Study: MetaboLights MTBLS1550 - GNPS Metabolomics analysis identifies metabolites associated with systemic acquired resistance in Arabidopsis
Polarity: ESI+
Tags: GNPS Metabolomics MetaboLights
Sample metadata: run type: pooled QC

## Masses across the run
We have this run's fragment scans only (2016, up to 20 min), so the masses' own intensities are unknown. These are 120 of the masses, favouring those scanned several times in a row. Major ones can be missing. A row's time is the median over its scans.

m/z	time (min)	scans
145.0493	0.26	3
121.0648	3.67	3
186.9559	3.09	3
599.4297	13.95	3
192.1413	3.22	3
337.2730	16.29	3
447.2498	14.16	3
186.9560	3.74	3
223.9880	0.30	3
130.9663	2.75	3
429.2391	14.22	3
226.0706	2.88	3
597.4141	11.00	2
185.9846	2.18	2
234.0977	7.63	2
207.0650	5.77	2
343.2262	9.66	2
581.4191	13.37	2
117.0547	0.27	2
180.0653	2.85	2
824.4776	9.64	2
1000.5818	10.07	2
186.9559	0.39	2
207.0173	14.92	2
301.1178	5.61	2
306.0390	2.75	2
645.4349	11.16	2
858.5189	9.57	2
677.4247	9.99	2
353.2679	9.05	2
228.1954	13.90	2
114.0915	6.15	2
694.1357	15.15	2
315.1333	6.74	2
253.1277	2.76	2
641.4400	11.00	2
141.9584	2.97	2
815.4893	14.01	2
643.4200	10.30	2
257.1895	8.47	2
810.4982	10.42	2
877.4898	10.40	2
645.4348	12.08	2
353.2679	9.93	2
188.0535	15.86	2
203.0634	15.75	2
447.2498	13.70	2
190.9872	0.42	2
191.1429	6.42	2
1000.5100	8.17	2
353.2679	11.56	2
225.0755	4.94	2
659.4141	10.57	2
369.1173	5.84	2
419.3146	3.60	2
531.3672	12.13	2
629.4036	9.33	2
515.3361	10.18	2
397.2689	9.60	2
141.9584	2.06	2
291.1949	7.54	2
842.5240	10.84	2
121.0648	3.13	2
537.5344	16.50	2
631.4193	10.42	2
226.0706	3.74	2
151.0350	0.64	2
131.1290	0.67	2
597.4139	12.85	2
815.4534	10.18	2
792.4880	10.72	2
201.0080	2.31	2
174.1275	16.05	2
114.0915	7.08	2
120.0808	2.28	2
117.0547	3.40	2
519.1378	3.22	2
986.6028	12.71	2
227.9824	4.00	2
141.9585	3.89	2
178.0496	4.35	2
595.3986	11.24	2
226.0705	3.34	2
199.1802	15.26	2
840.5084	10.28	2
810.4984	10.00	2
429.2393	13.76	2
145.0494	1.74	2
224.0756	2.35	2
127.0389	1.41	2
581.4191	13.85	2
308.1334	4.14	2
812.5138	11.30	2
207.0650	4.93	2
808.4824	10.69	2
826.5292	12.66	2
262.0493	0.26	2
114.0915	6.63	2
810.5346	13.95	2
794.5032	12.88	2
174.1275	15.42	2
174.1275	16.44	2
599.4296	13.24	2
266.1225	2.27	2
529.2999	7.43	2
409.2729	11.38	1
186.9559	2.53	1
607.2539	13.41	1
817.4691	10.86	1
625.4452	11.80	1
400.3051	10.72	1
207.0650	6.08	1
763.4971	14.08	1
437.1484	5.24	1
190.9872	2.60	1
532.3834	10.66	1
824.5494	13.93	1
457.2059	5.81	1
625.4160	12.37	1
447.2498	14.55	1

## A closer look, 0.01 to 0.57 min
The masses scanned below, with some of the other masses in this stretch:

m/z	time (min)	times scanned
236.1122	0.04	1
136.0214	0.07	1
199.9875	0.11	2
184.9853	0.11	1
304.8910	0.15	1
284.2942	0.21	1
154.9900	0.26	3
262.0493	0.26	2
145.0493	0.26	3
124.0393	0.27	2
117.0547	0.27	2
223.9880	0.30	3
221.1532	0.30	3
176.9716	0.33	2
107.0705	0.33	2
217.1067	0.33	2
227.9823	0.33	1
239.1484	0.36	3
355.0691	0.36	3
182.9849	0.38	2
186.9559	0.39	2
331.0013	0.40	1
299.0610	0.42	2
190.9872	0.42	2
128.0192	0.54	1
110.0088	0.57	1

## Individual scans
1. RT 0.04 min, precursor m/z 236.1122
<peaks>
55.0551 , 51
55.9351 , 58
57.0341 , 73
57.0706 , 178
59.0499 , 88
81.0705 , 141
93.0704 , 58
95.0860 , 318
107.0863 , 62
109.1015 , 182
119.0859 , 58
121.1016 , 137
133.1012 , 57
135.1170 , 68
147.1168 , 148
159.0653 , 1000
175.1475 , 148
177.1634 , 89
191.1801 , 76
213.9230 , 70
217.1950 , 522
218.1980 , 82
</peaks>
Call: Tentatively triacetin, CC(=O)OCC(COC(C)=O)OC(C)=O or a related isomer (C9H14O6, [M+NH4]+). Confidence 0.60.
Peaks:
  55.0551 C4H7+
  57.0341 C3H5O+
  57.0706 C4H9+
  59.0499 C3H7O+
  81.0705 C6H9+
  93.0704 C7H9+
  95.0860 C7H11+
  107.0863 C8H11+
  109.1015 C8H13+
  159.0653 C7H11O4+ (loss of C2H7NO2)
Ranked candidates for C9H14O6 [M+NH4]+:
  triacetin, CC(=O)OCC(COC(C)=O)OC(C)=O: 0.29
  1,1-diacetyloxypropan-2-yl acetate, CC(=O)OC(C)C(OC(C)=O)OC(C)=O: 0.15
  [2-acetyloxy-2-(2-oxopropoxy)ethyl] acetate, CC(=O)COC(COC(C)=O)OC(C)=O: 0.05
  other: 0.51

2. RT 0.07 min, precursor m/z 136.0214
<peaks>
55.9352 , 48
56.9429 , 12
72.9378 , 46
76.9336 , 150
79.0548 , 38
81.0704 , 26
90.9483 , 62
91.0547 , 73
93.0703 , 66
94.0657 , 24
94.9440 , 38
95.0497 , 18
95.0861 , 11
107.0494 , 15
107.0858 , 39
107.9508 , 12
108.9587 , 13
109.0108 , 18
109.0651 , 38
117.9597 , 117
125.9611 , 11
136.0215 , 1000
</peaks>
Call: Likely inorganic or metal-containing ion. Confidence 0.80.

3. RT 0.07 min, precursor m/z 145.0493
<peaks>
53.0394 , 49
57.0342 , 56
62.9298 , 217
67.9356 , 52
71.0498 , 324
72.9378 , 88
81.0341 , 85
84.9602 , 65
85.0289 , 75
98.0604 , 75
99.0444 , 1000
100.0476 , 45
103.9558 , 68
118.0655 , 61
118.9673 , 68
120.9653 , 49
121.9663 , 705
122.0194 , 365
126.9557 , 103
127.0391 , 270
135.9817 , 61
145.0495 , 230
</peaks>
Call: Composition C6H9O4+; not identified further. Confidence 0.99.
Peaks:
  53.0394 C4H5+ (loss of C2H4O4)
  57.0342 C3H5O+ (loss of C3H4O3)
  71.0498 C4H7O+ (loss of C2H2O3)
  81.0341 C5H5O+ (loss of CH2O2 + H2O)
  85.0289 C4H5O2+ (loss of C2H4O2)
  99.0444 C5H7O2+ (loss of CH2O2)
  127.0391 C6H7O3+ (loss of H2O)
  145.0495 C6H9O4+ precursor

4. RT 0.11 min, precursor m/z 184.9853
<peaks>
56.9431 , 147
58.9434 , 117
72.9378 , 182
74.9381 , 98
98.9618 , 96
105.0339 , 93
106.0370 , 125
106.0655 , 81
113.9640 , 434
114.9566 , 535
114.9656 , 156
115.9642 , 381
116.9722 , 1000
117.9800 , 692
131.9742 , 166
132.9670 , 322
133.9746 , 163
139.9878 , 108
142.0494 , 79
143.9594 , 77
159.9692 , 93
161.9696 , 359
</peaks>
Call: Likely inorganic or metal-containing ion. Confidence 0.80.

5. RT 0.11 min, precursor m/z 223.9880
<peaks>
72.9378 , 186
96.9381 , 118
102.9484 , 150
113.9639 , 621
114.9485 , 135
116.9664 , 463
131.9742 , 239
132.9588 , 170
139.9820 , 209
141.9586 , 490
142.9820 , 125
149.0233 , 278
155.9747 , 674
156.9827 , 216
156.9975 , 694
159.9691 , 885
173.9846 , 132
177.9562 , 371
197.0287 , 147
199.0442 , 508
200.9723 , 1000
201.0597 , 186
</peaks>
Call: Likely inorganic or metal-containing ion. Confidence 0.80.

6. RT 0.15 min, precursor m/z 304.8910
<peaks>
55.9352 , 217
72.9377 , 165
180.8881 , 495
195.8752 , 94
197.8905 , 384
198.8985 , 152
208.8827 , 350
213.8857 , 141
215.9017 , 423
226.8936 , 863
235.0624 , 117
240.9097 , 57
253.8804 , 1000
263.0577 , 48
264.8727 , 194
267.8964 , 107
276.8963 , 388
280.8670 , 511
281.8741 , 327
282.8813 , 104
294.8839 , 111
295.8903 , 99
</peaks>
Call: Likely inorganic or metal-containing ion. Confidence 0.80.

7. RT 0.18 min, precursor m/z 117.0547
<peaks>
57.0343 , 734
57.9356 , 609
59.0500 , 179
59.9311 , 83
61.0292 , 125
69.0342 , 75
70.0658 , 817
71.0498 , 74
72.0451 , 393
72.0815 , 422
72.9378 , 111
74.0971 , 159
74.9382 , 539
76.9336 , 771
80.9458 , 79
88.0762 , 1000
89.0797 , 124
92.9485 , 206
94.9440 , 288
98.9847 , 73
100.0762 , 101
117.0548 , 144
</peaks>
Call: Precursor loses C2H4O2 to 57.0343. No confident formula. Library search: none.

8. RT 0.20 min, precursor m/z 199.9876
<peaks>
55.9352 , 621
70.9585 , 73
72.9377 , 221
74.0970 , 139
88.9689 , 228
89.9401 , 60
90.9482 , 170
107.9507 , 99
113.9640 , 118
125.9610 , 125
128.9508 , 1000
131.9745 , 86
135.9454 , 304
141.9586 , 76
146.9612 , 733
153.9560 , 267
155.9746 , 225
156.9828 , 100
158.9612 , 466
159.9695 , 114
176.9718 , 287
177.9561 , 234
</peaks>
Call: Likely inorganic or metal-containing ion. Confidence 0.80.

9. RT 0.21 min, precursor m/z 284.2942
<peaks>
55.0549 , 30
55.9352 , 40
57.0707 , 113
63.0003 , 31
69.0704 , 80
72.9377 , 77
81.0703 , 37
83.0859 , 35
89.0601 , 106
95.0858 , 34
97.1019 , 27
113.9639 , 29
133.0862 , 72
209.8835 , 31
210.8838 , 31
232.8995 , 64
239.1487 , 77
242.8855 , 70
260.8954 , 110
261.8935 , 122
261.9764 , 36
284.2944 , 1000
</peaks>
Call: Composition C18H38NO+; not identified further.

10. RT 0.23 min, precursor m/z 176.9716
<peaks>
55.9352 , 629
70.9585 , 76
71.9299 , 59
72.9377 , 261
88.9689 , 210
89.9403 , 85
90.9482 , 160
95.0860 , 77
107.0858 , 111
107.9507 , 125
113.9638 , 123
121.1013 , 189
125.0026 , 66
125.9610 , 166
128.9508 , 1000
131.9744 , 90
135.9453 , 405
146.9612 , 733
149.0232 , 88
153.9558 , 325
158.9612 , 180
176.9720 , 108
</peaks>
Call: Likely inorganic or metal-containing ion. Confidence 0.80.

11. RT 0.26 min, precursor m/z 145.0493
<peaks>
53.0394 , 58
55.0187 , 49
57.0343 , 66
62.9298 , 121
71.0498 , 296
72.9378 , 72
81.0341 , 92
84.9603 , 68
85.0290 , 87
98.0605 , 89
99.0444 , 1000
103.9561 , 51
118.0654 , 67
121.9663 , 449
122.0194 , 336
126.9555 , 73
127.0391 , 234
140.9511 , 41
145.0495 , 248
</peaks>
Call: Composition C6H9O4+; not identified further. Confidence 0.99.
Peaks:
  53.0394 C4H5+ (loss of C2H4O4)
  55.0187 C3H3O+ (loss of C3H6O3)
  57.0343 C3H5O+ (loss of C3H4O3)
  71.0498 C4H7O+ (loss of C2H2O3)
  81.0341 C5H5O+ (loss of CH2O2 + H2O)
  85.0290 C4H5O2+ (loss of C2H4O2)
  99.0444 C5H7O2+ (loss of CH2O2)
  127.0391 C6H7O3+ (loss of H2O)
  145.0495 C6H9O4+ precursor

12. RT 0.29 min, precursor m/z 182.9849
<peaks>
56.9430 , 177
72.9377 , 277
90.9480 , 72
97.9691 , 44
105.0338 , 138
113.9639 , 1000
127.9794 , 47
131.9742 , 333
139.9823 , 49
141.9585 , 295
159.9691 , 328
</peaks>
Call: Likely inorganic or metal-containing ion. Confidence 0.80.

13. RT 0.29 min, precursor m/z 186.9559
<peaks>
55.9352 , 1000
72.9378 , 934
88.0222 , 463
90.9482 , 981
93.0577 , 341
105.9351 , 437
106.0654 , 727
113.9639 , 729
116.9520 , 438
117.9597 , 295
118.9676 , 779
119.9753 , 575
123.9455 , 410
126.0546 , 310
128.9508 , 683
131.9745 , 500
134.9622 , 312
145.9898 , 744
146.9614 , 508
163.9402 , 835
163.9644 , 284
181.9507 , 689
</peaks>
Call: Likely inorganic or metal-containing ion. Confidence 0.80.

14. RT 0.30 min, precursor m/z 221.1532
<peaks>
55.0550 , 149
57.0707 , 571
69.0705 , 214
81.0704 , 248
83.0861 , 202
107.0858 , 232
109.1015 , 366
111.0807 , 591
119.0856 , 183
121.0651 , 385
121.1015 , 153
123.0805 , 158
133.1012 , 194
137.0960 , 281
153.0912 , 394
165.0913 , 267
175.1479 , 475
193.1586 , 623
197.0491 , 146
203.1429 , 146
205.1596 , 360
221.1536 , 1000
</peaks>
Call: Composition C14H21O2+; not identified further. Confidence 1.00.
Peaks:
  55.0550 C4H7+
  57.0707 C4H9+
  69.0705 C5H9+
  81.0704 C6H9+
  83.0861 C6H11+
  107.0858 C8H11+
  109.1015 C8H13+
  111.0807 C7H11O+
  119.0856 C9H11+
  121.0651 C8H9O+
  121.1015 C9H13+
  123.0805 C8H11O+ (loss of C6H10O)
  133.1012 C10H13+ (loss of C4H8O2)
  137.0960 C9H13O+ (loss of C5H8O)
  153.0912 C9H13O2+ (loss of C5H8)
  165.0913 C10H13O2+ (loss of C4H8)
  175.1479 C13H19+ (loss of CH2O2)
  193.1586 C13H21O+ (loss of CO)
  203.1429 C14H19O+ (loss of H2O)
  221.1536 C14H21O2+ precursor

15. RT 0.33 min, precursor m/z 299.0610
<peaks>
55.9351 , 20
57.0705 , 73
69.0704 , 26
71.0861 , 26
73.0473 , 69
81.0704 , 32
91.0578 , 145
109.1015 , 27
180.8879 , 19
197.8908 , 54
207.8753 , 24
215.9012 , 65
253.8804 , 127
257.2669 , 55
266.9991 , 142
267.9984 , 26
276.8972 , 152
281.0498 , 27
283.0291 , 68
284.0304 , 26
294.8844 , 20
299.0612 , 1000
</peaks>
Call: Low-mass fragments fit 81.0704 C6H9+, 71.0861 C5H11+, 69.0704 C5H9+. No confident formula. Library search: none.

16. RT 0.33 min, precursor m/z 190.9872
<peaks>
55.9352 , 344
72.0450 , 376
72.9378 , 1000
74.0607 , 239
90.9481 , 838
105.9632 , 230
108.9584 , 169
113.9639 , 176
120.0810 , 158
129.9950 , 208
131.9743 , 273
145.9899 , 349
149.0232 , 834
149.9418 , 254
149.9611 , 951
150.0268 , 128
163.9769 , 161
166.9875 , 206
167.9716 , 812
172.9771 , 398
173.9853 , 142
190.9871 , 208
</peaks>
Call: Likely inorganic or metal-containing ion. Confidence 0.80.

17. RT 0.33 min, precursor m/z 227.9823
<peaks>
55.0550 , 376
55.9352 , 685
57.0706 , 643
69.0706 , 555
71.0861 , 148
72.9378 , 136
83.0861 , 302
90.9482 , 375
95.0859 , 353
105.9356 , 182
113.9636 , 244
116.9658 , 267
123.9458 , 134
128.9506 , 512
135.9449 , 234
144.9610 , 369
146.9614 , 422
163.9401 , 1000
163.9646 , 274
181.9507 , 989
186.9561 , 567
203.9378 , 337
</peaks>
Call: Likely inorganic or metal-containing ion. Confidence 0.80.

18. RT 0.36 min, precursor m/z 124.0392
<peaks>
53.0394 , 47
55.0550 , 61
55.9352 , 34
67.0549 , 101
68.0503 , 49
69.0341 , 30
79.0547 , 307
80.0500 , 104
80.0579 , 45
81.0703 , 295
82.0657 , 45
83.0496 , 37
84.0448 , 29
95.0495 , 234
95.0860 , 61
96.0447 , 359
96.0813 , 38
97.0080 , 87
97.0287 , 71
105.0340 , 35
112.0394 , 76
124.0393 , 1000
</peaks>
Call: Ion formula probably C6H6NO2+. The call may need more than this one scan.

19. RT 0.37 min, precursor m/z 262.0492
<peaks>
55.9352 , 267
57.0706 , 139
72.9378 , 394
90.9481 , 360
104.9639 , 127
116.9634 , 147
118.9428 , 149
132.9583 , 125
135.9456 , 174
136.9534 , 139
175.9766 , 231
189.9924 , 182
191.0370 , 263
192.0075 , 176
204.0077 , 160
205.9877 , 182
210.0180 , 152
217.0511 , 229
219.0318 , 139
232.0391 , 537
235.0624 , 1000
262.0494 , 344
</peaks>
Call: Likely inorganic or metal-containing ion. Confidence 0.80.

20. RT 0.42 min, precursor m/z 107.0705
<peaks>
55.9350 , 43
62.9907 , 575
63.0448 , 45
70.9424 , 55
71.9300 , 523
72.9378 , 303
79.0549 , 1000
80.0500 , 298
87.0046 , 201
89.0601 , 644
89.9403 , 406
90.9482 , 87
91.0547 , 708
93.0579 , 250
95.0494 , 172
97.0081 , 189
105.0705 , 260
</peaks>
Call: Composition C4H11O3+; not identified further. Some main peaks are unassigned, so the spectrum may be mixed.

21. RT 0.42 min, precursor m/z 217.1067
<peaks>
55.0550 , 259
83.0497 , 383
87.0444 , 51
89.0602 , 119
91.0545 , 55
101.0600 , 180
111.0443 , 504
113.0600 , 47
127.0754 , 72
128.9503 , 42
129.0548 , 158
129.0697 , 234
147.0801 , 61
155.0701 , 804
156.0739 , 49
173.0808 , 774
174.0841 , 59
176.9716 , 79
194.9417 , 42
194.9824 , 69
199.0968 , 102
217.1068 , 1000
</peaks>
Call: Composition C10H17O5+; not identified further. Confidence 0.90.
Peaks:
  55.0550 C4H7+
  83.0497 C5H7O+
  87.0444 C4H7O2+
  89.0602 C4H9O2+
  91.0545 C7H7+
  101.0600 C5H9O2+
  111.0443 C6H7O2+
  113.0600 C6H9O2+
  127.0754 C7H11O2+ (loss of C3H6O3)
  129.0548 C6H9O3+ (loss of C4H8O2)
  155.0701 C8H11O3+ (loss of C2H6O2)
  173.0808 C8H13O4+ (loss of C2H4O)
  199.0968 C10H15O4+ (loss of H2O)
  217.1068 C10H17O5+ precursor

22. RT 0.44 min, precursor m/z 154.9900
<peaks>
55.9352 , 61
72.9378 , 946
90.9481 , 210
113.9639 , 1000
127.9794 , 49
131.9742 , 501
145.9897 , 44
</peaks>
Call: Likely inorganic or metal-containing ion. Confidence 0.80.

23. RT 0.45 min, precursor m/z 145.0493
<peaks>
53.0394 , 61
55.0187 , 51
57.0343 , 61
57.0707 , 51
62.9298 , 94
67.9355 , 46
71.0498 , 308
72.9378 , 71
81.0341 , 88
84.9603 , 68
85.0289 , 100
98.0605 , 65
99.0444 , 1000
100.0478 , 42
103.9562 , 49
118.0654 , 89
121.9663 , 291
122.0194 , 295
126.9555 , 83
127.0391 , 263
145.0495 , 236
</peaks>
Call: Composition C6H9O4+; not identified further. This scan alone may not settle the call. Confidence 0.97.
Peaks:
  53.0394 C4H5+ (loss of C2H4O4)
  55.0187 C3H3O+ (loss of C3H6O3)
  57.0343 C3H5O+ (loss of C3H4O3)
  57.0707 C4H9+ (loss of C2O4)
  71.0498 C4H7O+ (loss of C2H2O3)
  81.0341 C5H5O+ (loss of CH2O2 + H2O)
  85.0289 C4H5O2+ (loss of C2H4O2)
  99.0444 C5H7O2+ (loss of CH2O2)
  127.0391 C6H7O3+ (loss of H2O)
  145.0495 C6H9O4+ precursor

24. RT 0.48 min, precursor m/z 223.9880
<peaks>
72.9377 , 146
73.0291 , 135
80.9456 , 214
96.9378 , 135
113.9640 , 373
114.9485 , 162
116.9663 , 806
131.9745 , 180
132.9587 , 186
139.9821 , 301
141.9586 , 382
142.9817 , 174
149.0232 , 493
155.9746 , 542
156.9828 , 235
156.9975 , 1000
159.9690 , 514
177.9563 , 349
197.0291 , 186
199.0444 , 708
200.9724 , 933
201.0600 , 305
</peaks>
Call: Likely inorganic or metal-containing ion. This scan alone may not settle the call. Confidence 0.78.

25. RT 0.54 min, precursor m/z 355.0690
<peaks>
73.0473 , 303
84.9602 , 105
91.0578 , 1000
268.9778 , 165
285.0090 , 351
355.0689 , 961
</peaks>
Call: Likely siloxane background ion. Confidence 0.95.

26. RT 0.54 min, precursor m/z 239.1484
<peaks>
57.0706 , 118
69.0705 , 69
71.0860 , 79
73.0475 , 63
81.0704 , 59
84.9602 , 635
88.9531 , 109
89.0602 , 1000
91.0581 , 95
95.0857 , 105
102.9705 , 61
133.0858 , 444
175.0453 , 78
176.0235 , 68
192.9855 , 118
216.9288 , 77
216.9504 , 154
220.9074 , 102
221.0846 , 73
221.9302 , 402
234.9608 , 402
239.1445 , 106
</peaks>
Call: Tentatively pentaethylene glycol, OCCOCCOCCOCCOCCO or a related isomer (C10H22O6, [M+H]+).

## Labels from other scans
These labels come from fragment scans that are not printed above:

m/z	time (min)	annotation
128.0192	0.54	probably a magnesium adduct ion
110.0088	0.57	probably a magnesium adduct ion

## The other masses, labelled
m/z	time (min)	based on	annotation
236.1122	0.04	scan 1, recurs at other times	tentatively triacetin or an isomer, C9H14O6 [M+NH4]+ (perhaps background, or a peak's tail)
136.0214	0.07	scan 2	probably an inorganic or metal-containing ion
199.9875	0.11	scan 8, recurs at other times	probably an inorganic or metal-containing ion (perhaps background, or a peak's tail)
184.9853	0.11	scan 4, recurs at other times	probably an inorganic or metal-containing ion (perhaps background, or a peak's tail)
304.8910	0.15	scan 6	probably an inorganic or metal-containing ion
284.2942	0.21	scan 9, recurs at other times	probably C18H38NO+ (perhaps background, or a peak's tail)
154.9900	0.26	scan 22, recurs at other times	probably an inorganic or metal-containing ion (perhaps background, or a peak's tail)
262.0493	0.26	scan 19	probably an inorganic or metal-containing ion
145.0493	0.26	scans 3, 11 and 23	C6H9O4+
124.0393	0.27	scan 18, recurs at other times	tentatively C6H6NO2+ (perhaps background, or a peak's tail)
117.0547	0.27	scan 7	unknown
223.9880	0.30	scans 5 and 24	probably an inorganic or metal-containing ion
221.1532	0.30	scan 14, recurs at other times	C14H21O2+ (perhaps background, or a peak's tail)
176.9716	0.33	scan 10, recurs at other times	probably an inorganic or metal-containing ion (perhaps background, or a peak's tail)
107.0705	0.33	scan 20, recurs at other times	probably C4H11O3+ (the spectrum may be mixed) (perhaps background, or a peak's tail)
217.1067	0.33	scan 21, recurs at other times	C10H17O5+ (perhaps background, or a peak's tail)
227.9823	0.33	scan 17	probably an inorganic or metal-containing ion
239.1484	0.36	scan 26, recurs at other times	tentatively pentaethylene glycol or an isomer, C10H22O6 [M+H]+, usually a lab contaminant (perhaps background, or a peak's tail)
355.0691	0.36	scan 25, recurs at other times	probably a siloxane background ion (perhaps background, or a peak's tail)
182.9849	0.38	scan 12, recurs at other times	probably an inorganic or metal-containing ion (perhaps background, or a peak's tail)
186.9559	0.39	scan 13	probably an inorganic or metal-containing ion
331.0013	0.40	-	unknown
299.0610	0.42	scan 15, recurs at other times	unknown (perhaps background, or a peak's tail)
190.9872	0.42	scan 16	probably an inorganic or metal-containing ion